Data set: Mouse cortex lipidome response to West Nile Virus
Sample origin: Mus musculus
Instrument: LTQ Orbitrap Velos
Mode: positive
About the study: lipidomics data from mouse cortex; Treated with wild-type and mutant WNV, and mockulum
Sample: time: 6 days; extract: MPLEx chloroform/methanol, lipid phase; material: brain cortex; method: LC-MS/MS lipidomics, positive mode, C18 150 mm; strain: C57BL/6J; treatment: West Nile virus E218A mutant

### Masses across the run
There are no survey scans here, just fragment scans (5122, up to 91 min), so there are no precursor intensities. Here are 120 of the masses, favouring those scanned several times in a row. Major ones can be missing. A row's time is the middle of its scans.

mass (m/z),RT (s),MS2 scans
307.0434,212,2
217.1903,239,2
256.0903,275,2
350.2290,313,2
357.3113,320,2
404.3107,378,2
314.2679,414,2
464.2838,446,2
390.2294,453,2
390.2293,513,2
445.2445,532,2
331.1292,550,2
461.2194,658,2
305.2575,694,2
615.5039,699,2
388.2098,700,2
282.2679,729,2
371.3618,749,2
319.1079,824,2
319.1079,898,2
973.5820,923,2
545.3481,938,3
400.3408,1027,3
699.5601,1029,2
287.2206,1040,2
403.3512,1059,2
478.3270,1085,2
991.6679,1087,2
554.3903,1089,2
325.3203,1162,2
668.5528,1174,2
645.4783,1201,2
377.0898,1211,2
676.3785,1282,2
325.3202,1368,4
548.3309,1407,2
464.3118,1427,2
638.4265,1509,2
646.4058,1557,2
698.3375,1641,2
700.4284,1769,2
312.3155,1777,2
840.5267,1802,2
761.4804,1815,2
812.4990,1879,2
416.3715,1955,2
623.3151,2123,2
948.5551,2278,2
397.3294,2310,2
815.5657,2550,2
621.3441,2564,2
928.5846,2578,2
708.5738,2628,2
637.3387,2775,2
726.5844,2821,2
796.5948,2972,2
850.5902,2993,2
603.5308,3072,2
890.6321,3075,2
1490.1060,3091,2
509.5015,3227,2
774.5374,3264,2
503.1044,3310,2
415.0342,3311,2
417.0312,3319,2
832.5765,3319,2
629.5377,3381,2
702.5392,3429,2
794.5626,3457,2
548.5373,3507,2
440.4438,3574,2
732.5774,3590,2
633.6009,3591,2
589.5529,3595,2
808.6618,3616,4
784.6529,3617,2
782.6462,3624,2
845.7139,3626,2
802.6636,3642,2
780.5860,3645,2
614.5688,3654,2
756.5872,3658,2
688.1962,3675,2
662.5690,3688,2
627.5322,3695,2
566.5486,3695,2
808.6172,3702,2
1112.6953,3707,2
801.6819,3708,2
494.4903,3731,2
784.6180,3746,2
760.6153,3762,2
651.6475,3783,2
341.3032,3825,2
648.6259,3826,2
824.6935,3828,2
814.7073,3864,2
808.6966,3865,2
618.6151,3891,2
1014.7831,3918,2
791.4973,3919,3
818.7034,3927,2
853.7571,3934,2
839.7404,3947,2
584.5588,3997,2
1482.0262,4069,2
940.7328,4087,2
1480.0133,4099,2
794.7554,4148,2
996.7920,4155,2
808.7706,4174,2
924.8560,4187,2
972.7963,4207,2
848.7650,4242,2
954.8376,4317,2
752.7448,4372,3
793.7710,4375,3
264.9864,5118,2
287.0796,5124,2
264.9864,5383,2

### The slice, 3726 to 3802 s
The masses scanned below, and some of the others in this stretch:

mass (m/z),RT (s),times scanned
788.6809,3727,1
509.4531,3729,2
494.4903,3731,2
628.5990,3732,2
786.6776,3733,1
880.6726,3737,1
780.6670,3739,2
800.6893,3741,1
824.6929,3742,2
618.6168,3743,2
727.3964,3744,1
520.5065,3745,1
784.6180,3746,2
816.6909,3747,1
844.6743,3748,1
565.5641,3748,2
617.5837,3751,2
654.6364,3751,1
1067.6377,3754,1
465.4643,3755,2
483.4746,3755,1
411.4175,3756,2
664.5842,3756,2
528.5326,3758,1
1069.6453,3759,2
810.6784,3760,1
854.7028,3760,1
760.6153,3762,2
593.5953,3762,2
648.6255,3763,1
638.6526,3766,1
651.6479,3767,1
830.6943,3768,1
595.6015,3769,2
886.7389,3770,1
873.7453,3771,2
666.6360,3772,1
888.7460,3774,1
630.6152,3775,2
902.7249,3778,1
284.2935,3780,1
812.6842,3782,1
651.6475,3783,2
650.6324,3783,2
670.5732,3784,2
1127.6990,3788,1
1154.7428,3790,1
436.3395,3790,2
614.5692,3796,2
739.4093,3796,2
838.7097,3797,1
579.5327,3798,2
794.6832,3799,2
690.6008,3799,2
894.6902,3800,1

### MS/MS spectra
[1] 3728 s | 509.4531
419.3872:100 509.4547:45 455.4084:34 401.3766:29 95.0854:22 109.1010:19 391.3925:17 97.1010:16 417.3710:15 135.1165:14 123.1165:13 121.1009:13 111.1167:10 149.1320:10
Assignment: Composition C32H61O4+; not identified further.
Peaks: 95.0854 C7H11+ | 97.1010 C7H13+ | 109.1010 C8H13+ | 111.1167 C8H15+ | 121.1009 C9H13+ | 123.1165 C9H15+ | 135.1165 C10H15+ | 149.1320 C11H17+ | 391.3925 C27H51O+ | 419.3872 C28H51O2+ (loss of C4H10O2) | 455.4084 C28H55O4+ (loss of C4H6) | 509.4547 C32H61O4+ precursor

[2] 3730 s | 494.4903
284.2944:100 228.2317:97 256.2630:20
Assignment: Composition C32H64NO2+; not identified further.
Candidates for C32H63NO2 [M+H]+, with the chance of each: 7% CCCCCCCCCCCCCCCCCC(=O)NC(=O)CCCCCCCCCCCCC (in silico) | 6% CCCCCCCCCCCCCC=CC(O)C(C)NC(=O)CCCCCCCCCCCCC (in silico) | 87% none of these
Peaks: 228.2317 C14H30NO+ | 256.2630 C16H34NO+ | 284.2944 C18H38NO+

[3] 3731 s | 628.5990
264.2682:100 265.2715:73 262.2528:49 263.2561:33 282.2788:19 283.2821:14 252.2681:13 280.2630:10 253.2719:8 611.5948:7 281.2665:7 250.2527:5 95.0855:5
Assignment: ceramide; Cer 42:3;O2; C42H79NO3; [M+H-H2O]+.
Peaks: 95.0855 C7H11+ | 250.2527 C17H32N+ | 252.2681 C17H34N+ | 262.2528 C18H32N+ | 264.2682 C18H34N+ | 280.2630 C18H34NO+ | 282.2788 C18H36NO+

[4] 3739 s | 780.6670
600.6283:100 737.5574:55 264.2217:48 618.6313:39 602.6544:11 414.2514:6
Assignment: Composition C47H90NO7+; not identified further. This scan alone may not settle the call.

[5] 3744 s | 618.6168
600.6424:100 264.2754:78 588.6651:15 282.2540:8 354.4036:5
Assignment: Composition C41H80NO2+; not identified further. This scan alone may not settle the call. Some main peaks are unassigned, so the spectrum may be mixed.

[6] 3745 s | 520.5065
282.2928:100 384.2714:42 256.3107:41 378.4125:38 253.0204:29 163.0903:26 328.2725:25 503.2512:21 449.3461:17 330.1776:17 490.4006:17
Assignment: Ion formula probably C34H66NO2+. This scan alone may not settle the call.

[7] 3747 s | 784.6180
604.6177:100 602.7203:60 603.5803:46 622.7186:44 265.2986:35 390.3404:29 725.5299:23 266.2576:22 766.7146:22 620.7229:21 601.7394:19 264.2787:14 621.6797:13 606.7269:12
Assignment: Ion formula probably C45H87NO7P+.

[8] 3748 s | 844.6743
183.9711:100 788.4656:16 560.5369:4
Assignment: Ion formula probably C48H95NO8P+. This scan alone may not settle the call. Some main peaks are unassigned, so the spectrum may be mixed.

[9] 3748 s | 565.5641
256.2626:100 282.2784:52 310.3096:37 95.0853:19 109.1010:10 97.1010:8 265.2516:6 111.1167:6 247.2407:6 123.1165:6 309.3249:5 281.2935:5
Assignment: Likely formula C36H72N2O2 ([M+H]+, ion C36H73N2O2+).
Candidates for C36H72N2O2 [M+H]+, with the chance of each: 17% CCCCCCCCCCCCCCCCCC(=O)NC(C)NC(=O)CCCCCCCCCCCCCCC (in silico) | 5% N-[1-(hexadecanoylamino)butyl]hexadecanamide, CCCCCCCCCCCCCCCC(=O)NC(CCC)NC(=O)CCCCCCCCCCCCCCC | 78% none of these
Peaks: 95.0853 C7H11+ | 97.1010 C7H13+ | 109.1010 C8H13+ | 111.1167 C8H15+ | 123.1165 C9H15+ | 247.2407 C18H31+ | 256.2626 C16H34NO+ | 265.2516 C18H33O+ | 281.2935 C18H37N2+ | 282.2784 C18H36NO+ | 309.3249 C20H41N2+ | 310.3096 C20H40NO+

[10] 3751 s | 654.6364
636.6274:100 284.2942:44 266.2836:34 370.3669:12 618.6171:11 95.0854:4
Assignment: Likely formula C41H83NO4 ([M+H]+, ion C41H84NO4+).
Peaks: 95.0854 C7H11+ | 266.2836 C18H36N+ | 284.2942 C18H38NO+ | 370.3669 C23H48NO2+ | 618.6171 C41H80NO2+ (loss of 2 H2O) | 636.6274 C41H82NO3+ (loss of H2O)

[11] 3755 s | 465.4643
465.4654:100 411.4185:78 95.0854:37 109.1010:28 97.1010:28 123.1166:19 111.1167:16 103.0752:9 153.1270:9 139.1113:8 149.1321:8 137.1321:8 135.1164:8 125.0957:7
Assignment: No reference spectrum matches. Tentative formulas, best first: C31H61O2+ 0.88. Assuming C31H61O2+: assigned product ions: 411.4185 C27H55O2+, 153.1270 C10H17O+, 149.1321 C11H17+, 139.1113 C9H15O+, 137.1321 C10H17+, 135.1164 C10H15+, 125.0957 C8H13O+, 123.1166 C9H15+, 111.1167 C8H15+, 109.1010 C8H13+, 103.0752 C5H11O2+, 97.1010 C7H13+, 95.0854 C7H11+.

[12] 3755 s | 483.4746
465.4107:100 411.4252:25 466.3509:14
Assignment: Composition C31H63O3+; not identified further. This scan alone may not settle the call. Some main peaks are unassigned, so the spectrum may be mixed.

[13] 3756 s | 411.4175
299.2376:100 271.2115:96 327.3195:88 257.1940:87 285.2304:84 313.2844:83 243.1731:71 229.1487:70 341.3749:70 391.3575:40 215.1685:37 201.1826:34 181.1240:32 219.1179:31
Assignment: Ion formula probably C27H55O2+. This scan alone may not settle the call. Some main peaks are unassigned, so the spectrum may be mixed.

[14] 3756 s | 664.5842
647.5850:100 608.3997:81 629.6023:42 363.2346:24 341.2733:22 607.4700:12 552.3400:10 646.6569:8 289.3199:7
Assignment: Ion formula probably C41H78NO5+.

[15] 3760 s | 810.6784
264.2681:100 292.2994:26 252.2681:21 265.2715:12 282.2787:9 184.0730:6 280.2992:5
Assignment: hexosylceramide; HexCer 18:1;O2/24:1; C48H91NO8; [M+H]+.
Peaks: 252.2681 C17H34N+ | 264.2681 C18H34N+ | 280.2992 C19H38N+ | 282.2787 C18H36NO+ | 292.2994 C20H38N+

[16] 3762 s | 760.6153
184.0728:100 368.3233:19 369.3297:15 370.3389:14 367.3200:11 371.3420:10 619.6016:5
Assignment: [M+H]+ of PC O-35:1, C43H86NO7P (rule-based lipid annotation). Only the total of carbons and double bonds is known.
Peaks: 184.0728 C5H15NO4P+ | 367.3200 C23H43O3+ | 619.6016 C41H79O3+

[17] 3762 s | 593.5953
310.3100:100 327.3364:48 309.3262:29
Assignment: Likely CCCCCCCCCCCCCCCCCC(=O)NCCNC(=O)CCCCCCCCCCCCCCCCC or a close isomer (C38H76N2O2, [M+H]+).
Peaks: 309.3262 C20H41N2+ | 310.3100 C20H40NO+ | 327.3364 C20H43N2O+

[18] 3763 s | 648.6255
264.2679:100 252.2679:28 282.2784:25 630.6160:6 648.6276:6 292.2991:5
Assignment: Cer 18:1;O2/24:1, C42H81NO3, [M+H]+; ceramide by its class-specific fragments. Double-bond positions are not determined.
Peaks: 252.2679 C17H34N+ | 264.2679 C18H34N+ | 282.2784 C18H36NO+ | 292.2991 C20H38N+ | 630.6160 C42H80NO2+ (loss of H2O) | 648.6276 C42H82NO3+ precursor

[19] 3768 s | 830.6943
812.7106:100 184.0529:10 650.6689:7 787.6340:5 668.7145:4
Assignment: Ion formula probably C48H97NO7P+. This scan alone may not settle the call. Some main peaks are unassigned, so the spectrum may be mixed.

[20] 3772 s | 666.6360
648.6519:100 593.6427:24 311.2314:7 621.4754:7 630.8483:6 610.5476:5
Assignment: Ion formula probably C42H84NO4+. Some main peaks are unassigned, so the spectrum may be mixed.

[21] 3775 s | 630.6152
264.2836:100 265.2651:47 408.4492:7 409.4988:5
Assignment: Ion formula probably C42H80NO2+. This scan alone may not settle the call.

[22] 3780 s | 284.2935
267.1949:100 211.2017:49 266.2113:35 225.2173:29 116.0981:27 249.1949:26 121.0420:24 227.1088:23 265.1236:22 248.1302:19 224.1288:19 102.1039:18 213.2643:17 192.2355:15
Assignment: Ion formula probably C18H38NO+.

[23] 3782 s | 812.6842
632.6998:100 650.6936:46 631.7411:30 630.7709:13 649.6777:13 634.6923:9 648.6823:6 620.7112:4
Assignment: Ion formula probably C48H92NO8+. The selected precursor is its M+2 isotope peak.

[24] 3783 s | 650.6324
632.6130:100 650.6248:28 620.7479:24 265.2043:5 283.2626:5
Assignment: Likely inorganic or metal-containing ion. This scan alone may not settle the call.

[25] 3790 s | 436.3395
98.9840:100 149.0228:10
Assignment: Ion formula probably C26H46NO4+. This scan alone may not settle the call. Some main peaks are unassigned, so the spectrum may be mixed.

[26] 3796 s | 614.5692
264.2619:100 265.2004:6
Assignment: Ion formula probably C37H76NO5+. This scan alone may not settle the call. Some main peaks are unassigned, so the spectrum may be mixed.

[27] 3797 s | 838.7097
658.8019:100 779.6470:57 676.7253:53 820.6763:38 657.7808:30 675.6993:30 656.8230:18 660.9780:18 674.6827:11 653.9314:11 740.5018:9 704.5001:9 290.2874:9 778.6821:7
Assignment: Composition C50H96NO8+; not identified further. This scan alone may not settle the call.

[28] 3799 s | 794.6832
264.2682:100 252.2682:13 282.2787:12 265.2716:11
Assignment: Likely formula C48H93NO8 ([M+H-H2O]+, ion C48H92NO7+).
Peaks: 252.2682 C17H34N+ | 264.2682 C18H34N+ | 282.2787 C18H36NO+

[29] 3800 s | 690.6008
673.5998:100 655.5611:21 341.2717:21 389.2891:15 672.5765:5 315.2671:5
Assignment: Composition C43H80NO5+; not identified further.
Peaks: 315.2671 C22H35O+ | 341.2717 C23H35NO+• | 673.5998 C43H79NO4+•

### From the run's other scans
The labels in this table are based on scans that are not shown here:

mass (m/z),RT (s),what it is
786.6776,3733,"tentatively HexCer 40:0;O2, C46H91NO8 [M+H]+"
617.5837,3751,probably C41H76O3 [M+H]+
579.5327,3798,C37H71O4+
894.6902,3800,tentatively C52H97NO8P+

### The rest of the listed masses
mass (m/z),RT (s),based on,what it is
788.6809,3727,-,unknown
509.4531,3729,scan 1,C32H61O4+
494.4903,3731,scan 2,C32H64NO2+
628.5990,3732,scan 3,"Cer 42:3;O2, C42H79NO3 [M+H-H2O]+"
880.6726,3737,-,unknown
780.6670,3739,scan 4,probably C47H90NO7+
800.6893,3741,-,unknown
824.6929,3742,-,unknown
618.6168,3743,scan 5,probably C41H80NO2+ (the spectrum may be mixed)
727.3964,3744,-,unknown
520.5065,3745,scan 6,tentatively C34H66NO2+
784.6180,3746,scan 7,tentatively C45H87NO7P+
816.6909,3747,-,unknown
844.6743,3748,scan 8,tentatively C48H95NO8P+ (the spectrum may be mixed)
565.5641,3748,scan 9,probably C36H72N2O2 [M+H]+
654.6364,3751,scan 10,probably C41H83NO4 [M+H]+
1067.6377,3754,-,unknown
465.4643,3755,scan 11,unknown
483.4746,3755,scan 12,probably C31H63O3+ (the spectrum may be mixed)
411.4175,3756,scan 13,tentatively C27H55O2+ (the spectrum may be mixed)
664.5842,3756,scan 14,tentatively C41H78NO5+
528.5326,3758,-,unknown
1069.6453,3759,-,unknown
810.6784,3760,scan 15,"HexCer 18:1;O2/24:1, C48H91NO8 [M+H]+"
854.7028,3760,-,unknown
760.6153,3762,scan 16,"PC O-35:1, C43H86NO7P [M+H]+"
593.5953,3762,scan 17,"likely CCCCCCCCCCCCCCCCCC(=O)NCCNC(=O)CCCCCCCCCCCCCCCCC or an isomer, C38H76N2O2 [M+H]+, usually a lab contaminant"
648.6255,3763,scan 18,"Cer 18:1;O2/24:1, C42H81NO3 [M+H]+"
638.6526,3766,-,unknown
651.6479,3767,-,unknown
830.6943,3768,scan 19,tentatively C48H97NO7P+ (the spectrum may be mixed)
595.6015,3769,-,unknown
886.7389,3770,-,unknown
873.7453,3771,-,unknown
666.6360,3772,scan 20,tentatively C42H84NO4+ (the spectrum may be mixed)
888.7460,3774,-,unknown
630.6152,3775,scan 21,tentatively C42H80NO2+
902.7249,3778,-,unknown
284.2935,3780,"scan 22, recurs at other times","tentatively C18H38NO+ (perhaps background, or a peak's tail)"
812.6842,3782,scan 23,perhaps an isotope peak of C48H92NO8+
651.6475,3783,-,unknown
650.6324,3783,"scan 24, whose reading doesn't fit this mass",unknown
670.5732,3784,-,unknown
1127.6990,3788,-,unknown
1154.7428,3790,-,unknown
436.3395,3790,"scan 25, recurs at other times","tentatively C26H46NO4+ (the spectrum may be mixed) (perhaps background, or a peak's tail)"
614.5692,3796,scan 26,tentatively C37H76NO5+ (the spectrum may be mixed)
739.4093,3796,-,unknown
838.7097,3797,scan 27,probably C50H96NO8+
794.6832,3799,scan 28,probably C48H93NO8 [M+H-H2O]+
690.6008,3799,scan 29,C43H80NO5+